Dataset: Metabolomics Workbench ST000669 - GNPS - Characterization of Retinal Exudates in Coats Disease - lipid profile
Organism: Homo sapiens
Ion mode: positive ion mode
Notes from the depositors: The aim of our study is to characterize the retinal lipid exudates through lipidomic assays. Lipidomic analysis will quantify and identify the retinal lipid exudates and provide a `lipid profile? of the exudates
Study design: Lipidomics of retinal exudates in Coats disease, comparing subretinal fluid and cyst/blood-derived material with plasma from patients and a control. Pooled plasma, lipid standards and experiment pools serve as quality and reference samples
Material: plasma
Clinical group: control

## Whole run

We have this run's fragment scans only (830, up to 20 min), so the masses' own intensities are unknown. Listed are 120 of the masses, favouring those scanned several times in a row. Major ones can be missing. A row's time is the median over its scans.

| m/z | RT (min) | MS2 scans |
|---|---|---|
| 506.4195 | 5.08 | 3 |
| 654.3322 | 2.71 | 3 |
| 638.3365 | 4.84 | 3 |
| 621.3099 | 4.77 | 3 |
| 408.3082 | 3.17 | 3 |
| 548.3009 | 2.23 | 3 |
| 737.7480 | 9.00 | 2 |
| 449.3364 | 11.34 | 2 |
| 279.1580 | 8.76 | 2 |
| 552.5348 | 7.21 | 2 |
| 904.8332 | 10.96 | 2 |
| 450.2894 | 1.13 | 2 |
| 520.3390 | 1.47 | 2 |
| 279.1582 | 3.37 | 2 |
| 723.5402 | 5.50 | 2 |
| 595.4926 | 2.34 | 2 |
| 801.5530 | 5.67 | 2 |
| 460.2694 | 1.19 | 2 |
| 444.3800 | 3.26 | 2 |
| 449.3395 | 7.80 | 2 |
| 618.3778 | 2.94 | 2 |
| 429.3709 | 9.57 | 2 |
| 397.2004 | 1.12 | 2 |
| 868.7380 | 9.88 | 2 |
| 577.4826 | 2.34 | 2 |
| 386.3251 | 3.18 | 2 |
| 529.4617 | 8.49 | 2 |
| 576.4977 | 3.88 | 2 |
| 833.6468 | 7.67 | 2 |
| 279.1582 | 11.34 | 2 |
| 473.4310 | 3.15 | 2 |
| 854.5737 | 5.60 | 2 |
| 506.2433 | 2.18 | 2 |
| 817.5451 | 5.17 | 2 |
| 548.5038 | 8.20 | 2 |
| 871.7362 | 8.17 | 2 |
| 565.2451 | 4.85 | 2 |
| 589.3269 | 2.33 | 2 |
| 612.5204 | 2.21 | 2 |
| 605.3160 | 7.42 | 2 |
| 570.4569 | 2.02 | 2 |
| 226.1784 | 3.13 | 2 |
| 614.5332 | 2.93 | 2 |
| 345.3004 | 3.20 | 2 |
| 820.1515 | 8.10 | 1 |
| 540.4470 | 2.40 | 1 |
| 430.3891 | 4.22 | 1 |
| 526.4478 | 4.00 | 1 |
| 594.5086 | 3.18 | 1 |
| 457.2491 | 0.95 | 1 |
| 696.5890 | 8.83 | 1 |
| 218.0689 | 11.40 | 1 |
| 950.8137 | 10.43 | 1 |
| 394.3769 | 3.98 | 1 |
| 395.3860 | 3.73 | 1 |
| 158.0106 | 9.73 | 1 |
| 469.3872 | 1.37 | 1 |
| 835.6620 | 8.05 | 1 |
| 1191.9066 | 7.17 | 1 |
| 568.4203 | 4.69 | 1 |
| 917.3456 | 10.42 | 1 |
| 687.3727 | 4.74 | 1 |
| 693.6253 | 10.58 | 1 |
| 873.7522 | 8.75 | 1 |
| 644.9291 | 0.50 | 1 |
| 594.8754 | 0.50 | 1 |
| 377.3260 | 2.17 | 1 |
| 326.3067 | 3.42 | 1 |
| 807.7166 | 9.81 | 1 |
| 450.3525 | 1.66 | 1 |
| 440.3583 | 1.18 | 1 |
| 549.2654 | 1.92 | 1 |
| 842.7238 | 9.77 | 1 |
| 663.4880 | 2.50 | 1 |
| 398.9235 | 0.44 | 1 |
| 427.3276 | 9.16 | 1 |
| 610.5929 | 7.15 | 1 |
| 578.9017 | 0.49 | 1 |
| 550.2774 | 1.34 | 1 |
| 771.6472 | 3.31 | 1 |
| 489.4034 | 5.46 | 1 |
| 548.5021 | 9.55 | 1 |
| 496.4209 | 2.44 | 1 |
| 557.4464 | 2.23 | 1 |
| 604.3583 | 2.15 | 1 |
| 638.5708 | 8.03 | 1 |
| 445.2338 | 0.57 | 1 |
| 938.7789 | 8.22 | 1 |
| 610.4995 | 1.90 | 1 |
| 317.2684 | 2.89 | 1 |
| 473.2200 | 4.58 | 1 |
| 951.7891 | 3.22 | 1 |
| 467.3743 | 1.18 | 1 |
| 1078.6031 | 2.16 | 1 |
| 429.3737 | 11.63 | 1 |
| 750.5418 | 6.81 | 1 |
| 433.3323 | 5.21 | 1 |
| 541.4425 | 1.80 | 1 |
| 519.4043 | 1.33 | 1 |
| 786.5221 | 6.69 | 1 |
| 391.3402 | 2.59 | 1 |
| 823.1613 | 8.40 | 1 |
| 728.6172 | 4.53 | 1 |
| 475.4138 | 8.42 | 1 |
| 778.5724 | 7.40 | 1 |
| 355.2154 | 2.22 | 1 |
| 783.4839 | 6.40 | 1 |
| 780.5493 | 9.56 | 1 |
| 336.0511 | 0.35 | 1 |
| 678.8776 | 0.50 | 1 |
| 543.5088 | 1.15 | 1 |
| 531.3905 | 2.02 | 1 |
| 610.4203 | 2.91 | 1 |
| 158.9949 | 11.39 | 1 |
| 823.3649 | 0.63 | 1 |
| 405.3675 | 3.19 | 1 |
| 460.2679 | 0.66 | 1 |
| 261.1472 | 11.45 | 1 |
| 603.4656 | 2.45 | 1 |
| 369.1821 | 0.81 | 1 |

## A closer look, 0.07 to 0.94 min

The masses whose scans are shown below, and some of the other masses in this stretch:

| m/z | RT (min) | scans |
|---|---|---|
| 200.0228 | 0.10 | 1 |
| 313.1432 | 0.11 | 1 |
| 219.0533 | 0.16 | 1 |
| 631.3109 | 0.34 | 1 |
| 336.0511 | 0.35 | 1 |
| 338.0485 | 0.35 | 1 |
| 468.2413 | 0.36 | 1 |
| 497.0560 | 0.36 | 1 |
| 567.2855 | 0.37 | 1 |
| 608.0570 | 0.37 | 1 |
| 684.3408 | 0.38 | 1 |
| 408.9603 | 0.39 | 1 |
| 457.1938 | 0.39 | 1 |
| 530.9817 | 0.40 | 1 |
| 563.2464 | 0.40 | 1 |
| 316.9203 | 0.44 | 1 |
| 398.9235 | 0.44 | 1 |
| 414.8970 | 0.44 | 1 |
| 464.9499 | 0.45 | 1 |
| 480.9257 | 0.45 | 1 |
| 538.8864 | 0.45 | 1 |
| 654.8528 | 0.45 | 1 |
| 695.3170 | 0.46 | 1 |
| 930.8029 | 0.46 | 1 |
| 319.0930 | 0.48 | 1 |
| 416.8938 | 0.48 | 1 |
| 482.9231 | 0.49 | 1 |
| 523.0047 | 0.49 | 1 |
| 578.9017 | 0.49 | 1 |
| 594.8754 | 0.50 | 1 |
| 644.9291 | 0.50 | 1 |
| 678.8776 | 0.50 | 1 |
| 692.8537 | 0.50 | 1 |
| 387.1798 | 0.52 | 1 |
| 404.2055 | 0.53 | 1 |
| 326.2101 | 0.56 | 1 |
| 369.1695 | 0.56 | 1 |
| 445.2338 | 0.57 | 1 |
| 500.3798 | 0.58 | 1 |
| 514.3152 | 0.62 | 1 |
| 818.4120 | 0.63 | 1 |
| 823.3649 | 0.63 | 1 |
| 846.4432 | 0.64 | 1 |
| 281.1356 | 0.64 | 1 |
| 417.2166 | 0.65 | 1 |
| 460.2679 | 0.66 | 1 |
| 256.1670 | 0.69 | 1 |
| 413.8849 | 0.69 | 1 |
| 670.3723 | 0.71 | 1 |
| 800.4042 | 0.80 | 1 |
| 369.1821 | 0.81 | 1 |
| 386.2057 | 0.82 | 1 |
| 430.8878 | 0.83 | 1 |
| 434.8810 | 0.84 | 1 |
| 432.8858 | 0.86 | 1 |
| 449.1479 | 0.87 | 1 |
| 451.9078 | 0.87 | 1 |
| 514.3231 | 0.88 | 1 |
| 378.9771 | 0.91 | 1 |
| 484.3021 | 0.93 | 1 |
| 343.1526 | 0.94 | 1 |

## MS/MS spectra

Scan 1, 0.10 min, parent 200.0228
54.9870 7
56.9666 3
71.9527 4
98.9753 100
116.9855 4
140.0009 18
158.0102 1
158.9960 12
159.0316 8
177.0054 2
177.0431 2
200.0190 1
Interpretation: Probably not a sample metabolite as such: calcium adduct ion, CaC6H10NO4+.

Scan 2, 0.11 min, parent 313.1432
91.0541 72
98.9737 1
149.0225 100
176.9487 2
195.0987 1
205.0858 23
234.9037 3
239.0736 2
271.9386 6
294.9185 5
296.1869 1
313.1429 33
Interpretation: Likely Benzyl butyl phthalate, CCCCOC(=O)c1ccccc1C(=O)OCc1ccccc1 or a close isomer (C19H20O4, [M+H]+). Likely class: Benzene and substituted derivatives.
Candidates for C19H20O4 [M+H]+, with the chance of each:
Benzyl butyl phthalate, CCCCOC(=O)c1ccccc1C(=O)OCc1ccccc1: 0.45
none of these: 0.55
Assigned peaks:
m/z 313.1429 precursor
m/z 205.0858 C12H13O3+
m/z 149.0225 C8H5O3+
m/z 91.0541 C7H7+

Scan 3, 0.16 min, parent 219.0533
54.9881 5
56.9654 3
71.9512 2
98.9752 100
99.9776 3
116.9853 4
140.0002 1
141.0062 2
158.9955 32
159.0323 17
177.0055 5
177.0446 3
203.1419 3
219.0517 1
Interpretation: Reads as metal adduct ion.

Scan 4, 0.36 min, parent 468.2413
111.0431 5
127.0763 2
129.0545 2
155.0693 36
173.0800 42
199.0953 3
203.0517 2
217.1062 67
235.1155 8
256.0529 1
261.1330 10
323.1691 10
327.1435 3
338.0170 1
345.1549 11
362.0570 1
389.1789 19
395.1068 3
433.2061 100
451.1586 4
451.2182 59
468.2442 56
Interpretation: Likely formula C20H34O11 ([M+NH4]+, ion C20H38NO11+). Likely class: Carboxylic acids and derivatives.
Candidates for C20H34O11 [M+NH4]+, with the chance of each:
O=C(O)CCCCC(=O)OCCOCCOC(=O)CCCCC(=O)OCCOCCO (in silico): 0.11
none of these: 0.89
Assigned peaks:
m/z 468.2442 precursor
m/z 451.2182 C20H35O11+
m/z 433.2061 C20H33O10+
m/z 389.1789 C18H29O9+
m/z 323.1691 C14H27O8+
m/z 261.1330 C12H21O6+
m/z 217.1062 C10H17O5+
m/z 173.0800 C8H13O4+
m/z 155.0693 C8H11O3+
m/z 111.0431 C6H7O2+

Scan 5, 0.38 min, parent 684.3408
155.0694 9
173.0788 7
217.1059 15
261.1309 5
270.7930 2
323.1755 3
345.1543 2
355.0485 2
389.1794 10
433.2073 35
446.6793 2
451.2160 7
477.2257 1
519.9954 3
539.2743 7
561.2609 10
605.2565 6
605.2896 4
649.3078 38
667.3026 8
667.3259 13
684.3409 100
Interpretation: Composition C30H54NO16+; not identified further. Likely class: Carboxylic acids and derivatives.
Assigned peaks:
m/z 684.3409 precursor
m/z 649.3078 C30H49O15+
m/z 539.2743 C27H41NO10+•
m/z 451.2160 C20H35O11+
m/z 433.2073 C20H33O10+
m/z 389.1794 C18H29O9+
m/z 355.0485 C11H15O13+
m/z 345.1543 C16H25O8+
m/z 217.1059 C10H17O5+
m/z 155.0694 C8H11O3+

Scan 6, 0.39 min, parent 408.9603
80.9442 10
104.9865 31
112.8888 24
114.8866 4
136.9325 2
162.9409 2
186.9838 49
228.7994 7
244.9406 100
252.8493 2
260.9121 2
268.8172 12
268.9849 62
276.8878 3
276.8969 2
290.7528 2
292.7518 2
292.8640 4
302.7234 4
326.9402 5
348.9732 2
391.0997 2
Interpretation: Probably not a sample metabolite as such: salt cluster ion, C8H12O8ClNa6+. A better scan would help confirm this.

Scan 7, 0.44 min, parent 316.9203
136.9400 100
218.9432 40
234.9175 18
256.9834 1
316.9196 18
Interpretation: Probably not a sample metabolite as such: salt cluster ion, C4H9O8PNaK2+.

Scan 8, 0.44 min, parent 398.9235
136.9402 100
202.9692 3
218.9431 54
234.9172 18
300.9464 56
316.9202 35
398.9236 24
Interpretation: Reads as inorganic or metal-containing ion.

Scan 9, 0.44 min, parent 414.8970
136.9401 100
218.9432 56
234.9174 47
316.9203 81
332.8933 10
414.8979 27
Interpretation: Reads as inorganic or metal-containing ion.

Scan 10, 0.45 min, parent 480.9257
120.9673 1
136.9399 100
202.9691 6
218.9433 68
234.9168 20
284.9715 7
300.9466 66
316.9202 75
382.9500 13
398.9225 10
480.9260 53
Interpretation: Reads as inorganic or metal-containing ion.

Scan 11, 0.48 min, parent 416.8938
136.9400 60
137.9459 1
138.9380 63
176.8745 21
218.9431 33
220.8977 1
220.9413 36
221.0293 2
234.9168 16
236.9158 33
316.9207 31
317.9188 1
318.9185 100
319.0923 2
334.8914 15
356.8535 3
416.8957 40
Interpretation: Reads as inorganic or metal-containing ion.

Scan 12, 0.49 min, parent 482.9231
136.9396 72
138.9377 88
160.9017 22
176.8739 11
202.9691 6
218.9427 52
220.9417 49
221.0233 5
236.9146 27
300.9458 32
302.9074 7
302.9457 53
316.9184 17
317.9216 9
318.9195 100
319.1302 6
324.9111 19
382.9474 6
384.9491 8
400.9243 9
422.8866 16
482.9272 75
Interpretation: Reads as inorganic or metal-containing ion.

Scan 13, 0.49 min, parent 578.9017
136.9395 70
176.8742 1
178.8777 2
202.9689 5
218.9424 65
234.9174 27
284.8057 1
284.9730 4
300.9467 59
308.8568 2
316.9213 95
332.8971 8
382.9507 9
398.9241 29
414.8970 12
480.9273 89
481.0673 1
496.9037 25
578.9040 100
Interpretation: Reads as inorganic or metal-containing ion.

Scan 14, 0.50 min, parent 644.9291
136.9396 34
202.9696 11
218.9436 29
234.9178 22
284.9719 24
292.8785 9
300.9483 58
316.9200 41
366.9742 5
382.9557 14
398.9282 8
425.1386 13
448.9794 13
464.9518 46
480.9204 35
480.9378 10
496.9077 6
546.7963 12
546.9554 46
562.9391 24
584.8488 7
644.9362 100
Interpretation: Reads as inorganic or metal-containing ion.

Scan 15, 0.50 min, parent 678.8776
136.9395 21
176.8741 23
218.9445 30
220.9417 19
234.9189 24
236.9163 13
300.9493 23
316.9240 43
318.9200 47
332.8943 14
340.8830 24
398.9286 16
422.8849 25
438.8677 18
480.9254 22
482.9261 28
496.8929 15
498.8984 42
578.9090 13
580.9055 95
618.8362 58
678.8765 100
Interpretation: Reads as inorganic or metal-containing ion.

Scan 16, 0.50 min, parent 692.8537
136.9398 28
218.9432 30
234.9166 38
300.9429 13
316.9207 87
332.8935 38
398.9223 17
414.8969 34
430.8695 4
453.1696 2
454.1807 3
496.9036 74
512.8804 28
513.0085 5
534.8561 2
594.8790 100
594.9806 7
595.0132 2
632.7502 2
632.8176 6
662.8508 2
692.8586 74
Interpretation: Reads as inorganic or metal-containing ion.

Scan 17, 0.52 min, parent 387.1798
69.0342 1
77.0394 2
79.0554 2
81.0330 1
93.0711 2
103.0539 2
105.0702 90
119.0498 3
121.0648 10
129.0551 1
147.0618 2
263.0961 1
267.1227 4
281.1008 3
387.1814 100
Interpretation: Tentatively Cc1ccc(C2OC3COC(c4ccc(C)cc4)OC3C(C(O)CO)O2)cc1 (C22H26O6, [M+H]+).
Candidates for C22H26O6 [M+H]+, with the chance of each:
Cc1ccc(C2OC3COC(c4ccc(C)cc4)OC3C(C(O)CO)O2)cc1: 0.50
Cc1ccc(C2OCC(C3OC(c4ccc(C)cc4)OC3C(O)CO)O2)cc1: 0.05
Cc1ccc(C2OCC(C(O)C(O)C3COC(c4ccc(C)cc4)O3)O2)cc1: 0.04
none of these: 0.41
Assigned peaks:
m/z 387.1814 precursor
m/z 267.1227 C14H19O5+
m/z 121.0648 C8H9O+
m/z 105.0702 C8H9+

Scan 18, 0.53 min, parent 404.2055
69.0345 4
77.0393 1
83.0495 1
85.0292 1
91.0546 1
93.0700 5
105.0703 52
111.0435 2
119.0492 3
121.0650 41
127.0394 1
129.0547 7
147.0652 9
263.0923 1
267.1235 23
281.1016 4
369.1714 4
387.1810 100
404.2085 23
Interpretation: Appears at about the same time as scan 17, and together they fit one molecule, C22H26O6, as [M+H]+ there and [M+NH4]+ here. That would make the ion C22H30NO6+.
Candidates for C22H26O6 [M+NH4]+, with the chance of each:
Cc1ccc(C2OC3COC(c4ccc(C)cc4)OC3C(C(O)CO)O2)cc1: 0.47
Cc1cccc(C2OC3COC(c4cccc(C)c4)OC3C(C(O)CO)O2)c1: 0.06
Cc1ccccc1C1OC2COC(c3ccccc3C)OC2C(C(O)CO)O1: 0.05
Cc1ccc(C2OCC(C3OC(c4ccc(C)cc4)OC3C(O)CO)O2)cc1: 0.04
none of these: 0.38
Assigned peaks:
m/z 404.2085 precursor
m/z 387.1810 C22H27O6+
m/z 281.1016 C14H17O6+
m/z 267.1235 C14H19O5+
m/z 147.0652 C6H11O4+
m/z 129.0547 C6H9O3+
m/z 121.0650 C8H9O+
m/z 105.0703 C8H9+
m/z 93.0700 C7H9+
m/z 69.0345 C4H5O+

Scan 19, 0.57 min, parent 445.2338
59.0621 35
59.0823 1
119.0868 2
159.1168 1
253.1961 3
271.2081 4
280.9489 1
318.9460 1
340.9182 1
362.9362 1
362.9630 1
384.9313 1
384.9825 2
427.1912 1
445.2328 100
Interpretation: Composition C24H33N2O6+; not identified further. This ion alone may not settle the call.

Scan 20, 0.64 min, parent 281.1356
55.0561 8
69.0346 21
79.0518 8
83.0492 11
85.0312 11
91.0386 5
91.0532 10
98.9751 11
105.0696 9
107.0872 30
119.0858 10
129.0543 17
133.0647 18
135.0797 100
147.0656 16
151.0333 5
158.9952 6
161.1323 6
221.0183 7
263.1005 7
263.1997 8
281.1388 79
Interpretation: Composition C15H21O5+; not identified further.
Candidates for C15H22O6 [M+H-H2O]+, with the chance of each:
Cc1ccc(C2OC(CO)C(O)C(C(O)CO)O2)cc1C: 0.27
Cc1ccc(C2OCC(O)C(C(O)C(O)CO)O2)cc1C: 0.09
Cc1ccc(C2OCC(O)C(C(O)C(O)CO)O2)c(C)c1: 0.07
none of these: 0.57
Assigned peaks:
m/z 281.1388 precursor
m/z 161.1323 C12H17+
m/z 147.0656 C6H11O4+
m/z 135.0797 C9H11O+
m/z 133.0647 C9H9O+
m/z 129.0543 C6H9O3+
m/z 119.0858 C9H11+
m/z 105.0696 C8H9+
m/z 91.0532 C7H7+
m/z 91.0386 C3H7O3+
m/z 83.0492 C5H7O+

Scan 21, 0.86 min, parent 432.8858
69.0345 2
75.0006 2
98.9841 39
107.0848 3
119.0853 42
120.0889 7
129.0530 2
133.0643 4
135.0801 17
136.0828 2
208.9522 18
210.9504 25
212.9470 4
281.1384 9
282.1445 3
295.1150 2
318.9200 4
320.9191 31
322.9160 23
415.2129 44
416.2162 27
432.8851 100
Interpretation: Reads as inorganic or metal-containing ion.

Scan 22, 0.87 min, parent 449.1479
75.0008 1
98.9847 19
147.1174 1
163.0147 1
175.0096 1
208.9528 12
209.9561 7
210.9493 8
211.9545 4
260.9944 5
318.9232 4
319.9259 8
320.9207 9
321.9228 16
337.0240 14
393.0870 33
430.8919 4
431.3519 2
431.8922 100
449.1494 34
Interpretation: Ion formula probably C19H31O8P2+. A better scan would help confirm this. Some main peaks are unassigned, so the spectrum may be mixed.

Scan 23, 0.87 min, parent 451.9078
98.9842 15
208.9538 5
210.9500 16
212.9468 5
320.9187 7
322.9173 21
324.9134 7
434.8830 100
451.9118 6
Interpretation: Reads as inorganic or metal-containing ion.

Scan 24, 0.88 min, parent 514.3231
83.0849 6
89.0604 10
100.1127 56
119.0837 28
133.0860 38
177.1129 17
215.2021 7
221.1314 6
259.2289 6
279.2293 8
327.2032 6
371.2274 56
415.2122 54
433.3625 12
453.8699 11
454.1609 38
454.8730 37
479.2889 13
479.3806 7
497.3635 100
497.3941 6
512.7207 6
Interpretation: By mass alone: 100.1127 C6H14N+, 89.0604 C4H9O2+, 83.0849 C6H11+. No confident formula. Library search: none.

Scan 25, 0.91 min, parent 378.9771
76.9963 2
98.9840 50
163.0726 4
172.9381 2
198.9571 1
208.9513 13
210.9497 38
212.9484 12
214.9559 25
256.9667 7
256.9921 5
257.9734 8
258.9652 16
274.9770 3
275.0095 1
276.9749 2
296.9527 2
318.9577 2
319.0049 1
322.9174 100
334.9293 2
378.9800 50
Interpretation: Reads as inorganic or metal-containing ion.

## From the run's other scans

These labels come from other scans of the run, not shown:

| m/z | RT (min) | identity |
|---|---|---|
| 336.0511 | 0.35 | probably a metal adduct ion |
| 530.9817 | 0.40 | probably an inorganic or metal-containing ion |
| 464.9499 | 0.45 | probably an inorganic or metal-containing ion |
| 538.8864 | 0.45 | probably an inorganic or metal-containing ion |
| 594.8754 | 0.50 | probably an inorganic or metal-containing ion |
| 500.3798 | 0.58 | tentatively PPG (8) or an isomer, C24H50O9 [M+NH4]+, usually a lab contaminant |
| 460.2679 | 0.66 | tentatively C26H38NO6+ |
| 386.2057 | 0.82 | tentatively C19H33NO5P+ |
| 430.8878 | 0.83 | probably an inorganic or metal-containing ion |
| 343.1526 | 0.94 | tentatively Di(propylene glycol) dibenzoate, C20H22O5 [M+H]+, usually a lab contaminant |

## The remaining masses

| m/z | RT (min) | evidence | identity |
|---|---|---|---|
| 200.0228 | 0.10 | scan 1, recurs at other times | probably a calcium adduct ion (perhaps background, or a peak's tail) |
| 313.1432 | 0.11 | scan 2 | likely Benzyl butyl phthalate or an isomer, C19H20O4 [M+H]+, usually a lab contaminant |
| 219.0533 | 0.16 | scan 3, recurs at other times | probably a metal adduct ion (perhaps background, or a peak's tail) |
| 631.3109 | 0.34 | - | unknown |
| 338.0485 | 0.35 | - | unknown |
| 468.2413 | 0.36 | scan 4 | probably C20H34O11 [M+NH4]+ |
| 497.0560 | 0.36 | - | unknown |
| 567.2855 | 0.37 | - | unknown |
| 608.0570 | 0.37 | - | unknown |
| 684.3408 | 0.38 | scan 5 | C30H54NO16+ |
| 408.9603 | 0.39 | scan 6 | probably a salt cluster ion |
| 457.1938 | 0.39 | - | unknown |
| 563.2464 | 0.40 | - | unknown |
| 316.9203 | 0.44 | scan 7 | probably a salt cluster ion |
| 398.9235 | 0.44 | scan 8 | probably an inorganic or metal-containing ion |
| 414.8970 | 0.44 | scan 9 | probably an inorganic or metal-containing ion |
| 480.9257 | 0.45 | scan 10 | probably an inorganic or metal-containing ion |
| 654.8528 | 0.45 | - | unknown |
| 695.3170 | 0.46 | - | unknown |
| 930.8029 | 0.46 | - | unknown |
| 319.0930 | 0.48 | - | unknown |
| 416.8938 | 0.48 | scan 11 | probably an inorganic or metal-containing ion |
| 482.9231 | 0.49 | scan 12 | probably an inorganic or metal-containing ion |
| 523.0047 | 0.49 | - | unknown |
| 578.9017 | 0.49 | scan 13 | probably an inorganic or metal-containing ion |
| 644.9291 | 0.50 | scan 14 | probably an inorganic or metal-containing ion |
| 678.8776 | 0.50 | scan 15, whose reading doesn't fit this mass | unknown |
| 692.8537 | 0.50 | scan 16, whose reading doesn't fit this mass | unknown |
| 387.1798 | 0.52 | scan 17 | tentatively Cc1ccc(C2OC3COC(c4ccc(C)cc4)OC3C(C(O)CO)O2)cc1, C22H26O6 [M+H]+ |
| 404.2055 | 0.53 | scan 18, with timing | probably [M+NH4]+ of the molecule that gives 387.1798 (C22H26O6) |
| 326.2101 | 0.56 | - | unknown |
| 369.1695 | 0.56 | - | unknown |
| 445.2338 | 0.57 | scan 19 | probably C24H33N2O6+ |
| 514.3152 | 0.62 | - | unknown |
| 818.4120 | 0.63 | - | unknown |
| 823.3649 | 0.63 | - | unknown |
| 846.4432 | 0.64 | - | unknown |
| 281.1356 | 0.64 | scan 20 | C15H21O5+ |
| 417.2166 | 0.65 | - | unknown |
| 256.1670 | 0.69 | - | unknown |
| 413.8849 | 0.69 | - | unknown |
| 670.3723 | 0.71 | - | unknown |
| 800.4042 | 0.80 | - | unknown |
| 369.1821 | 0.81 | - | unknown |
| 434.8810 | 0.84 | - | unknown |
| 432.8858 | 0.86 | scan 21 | probably an inorganic or metal-containing ion |
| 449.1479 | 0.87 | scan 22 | tentatively C19H31O8P2+ (the spectrum may be mixed) |
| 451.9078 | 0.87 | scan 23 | probably an inorganic or metal-containing ion |
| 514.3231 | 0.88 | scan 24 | unknown |
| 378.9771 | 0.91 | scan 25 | probably an inorganic or metal-containing ion |
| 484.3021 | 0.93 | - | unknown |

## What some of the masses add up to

- At 0.52 min, 2 masses probably come from one molecule, tentatively Cc1ccc(C2OC3COC(c4ccc(C)cc4)OC3C(C(O)CO)O2)cc1 (C22H26O6): 387.1798 [M+H]+ and 404.2055 [M+NH4]+.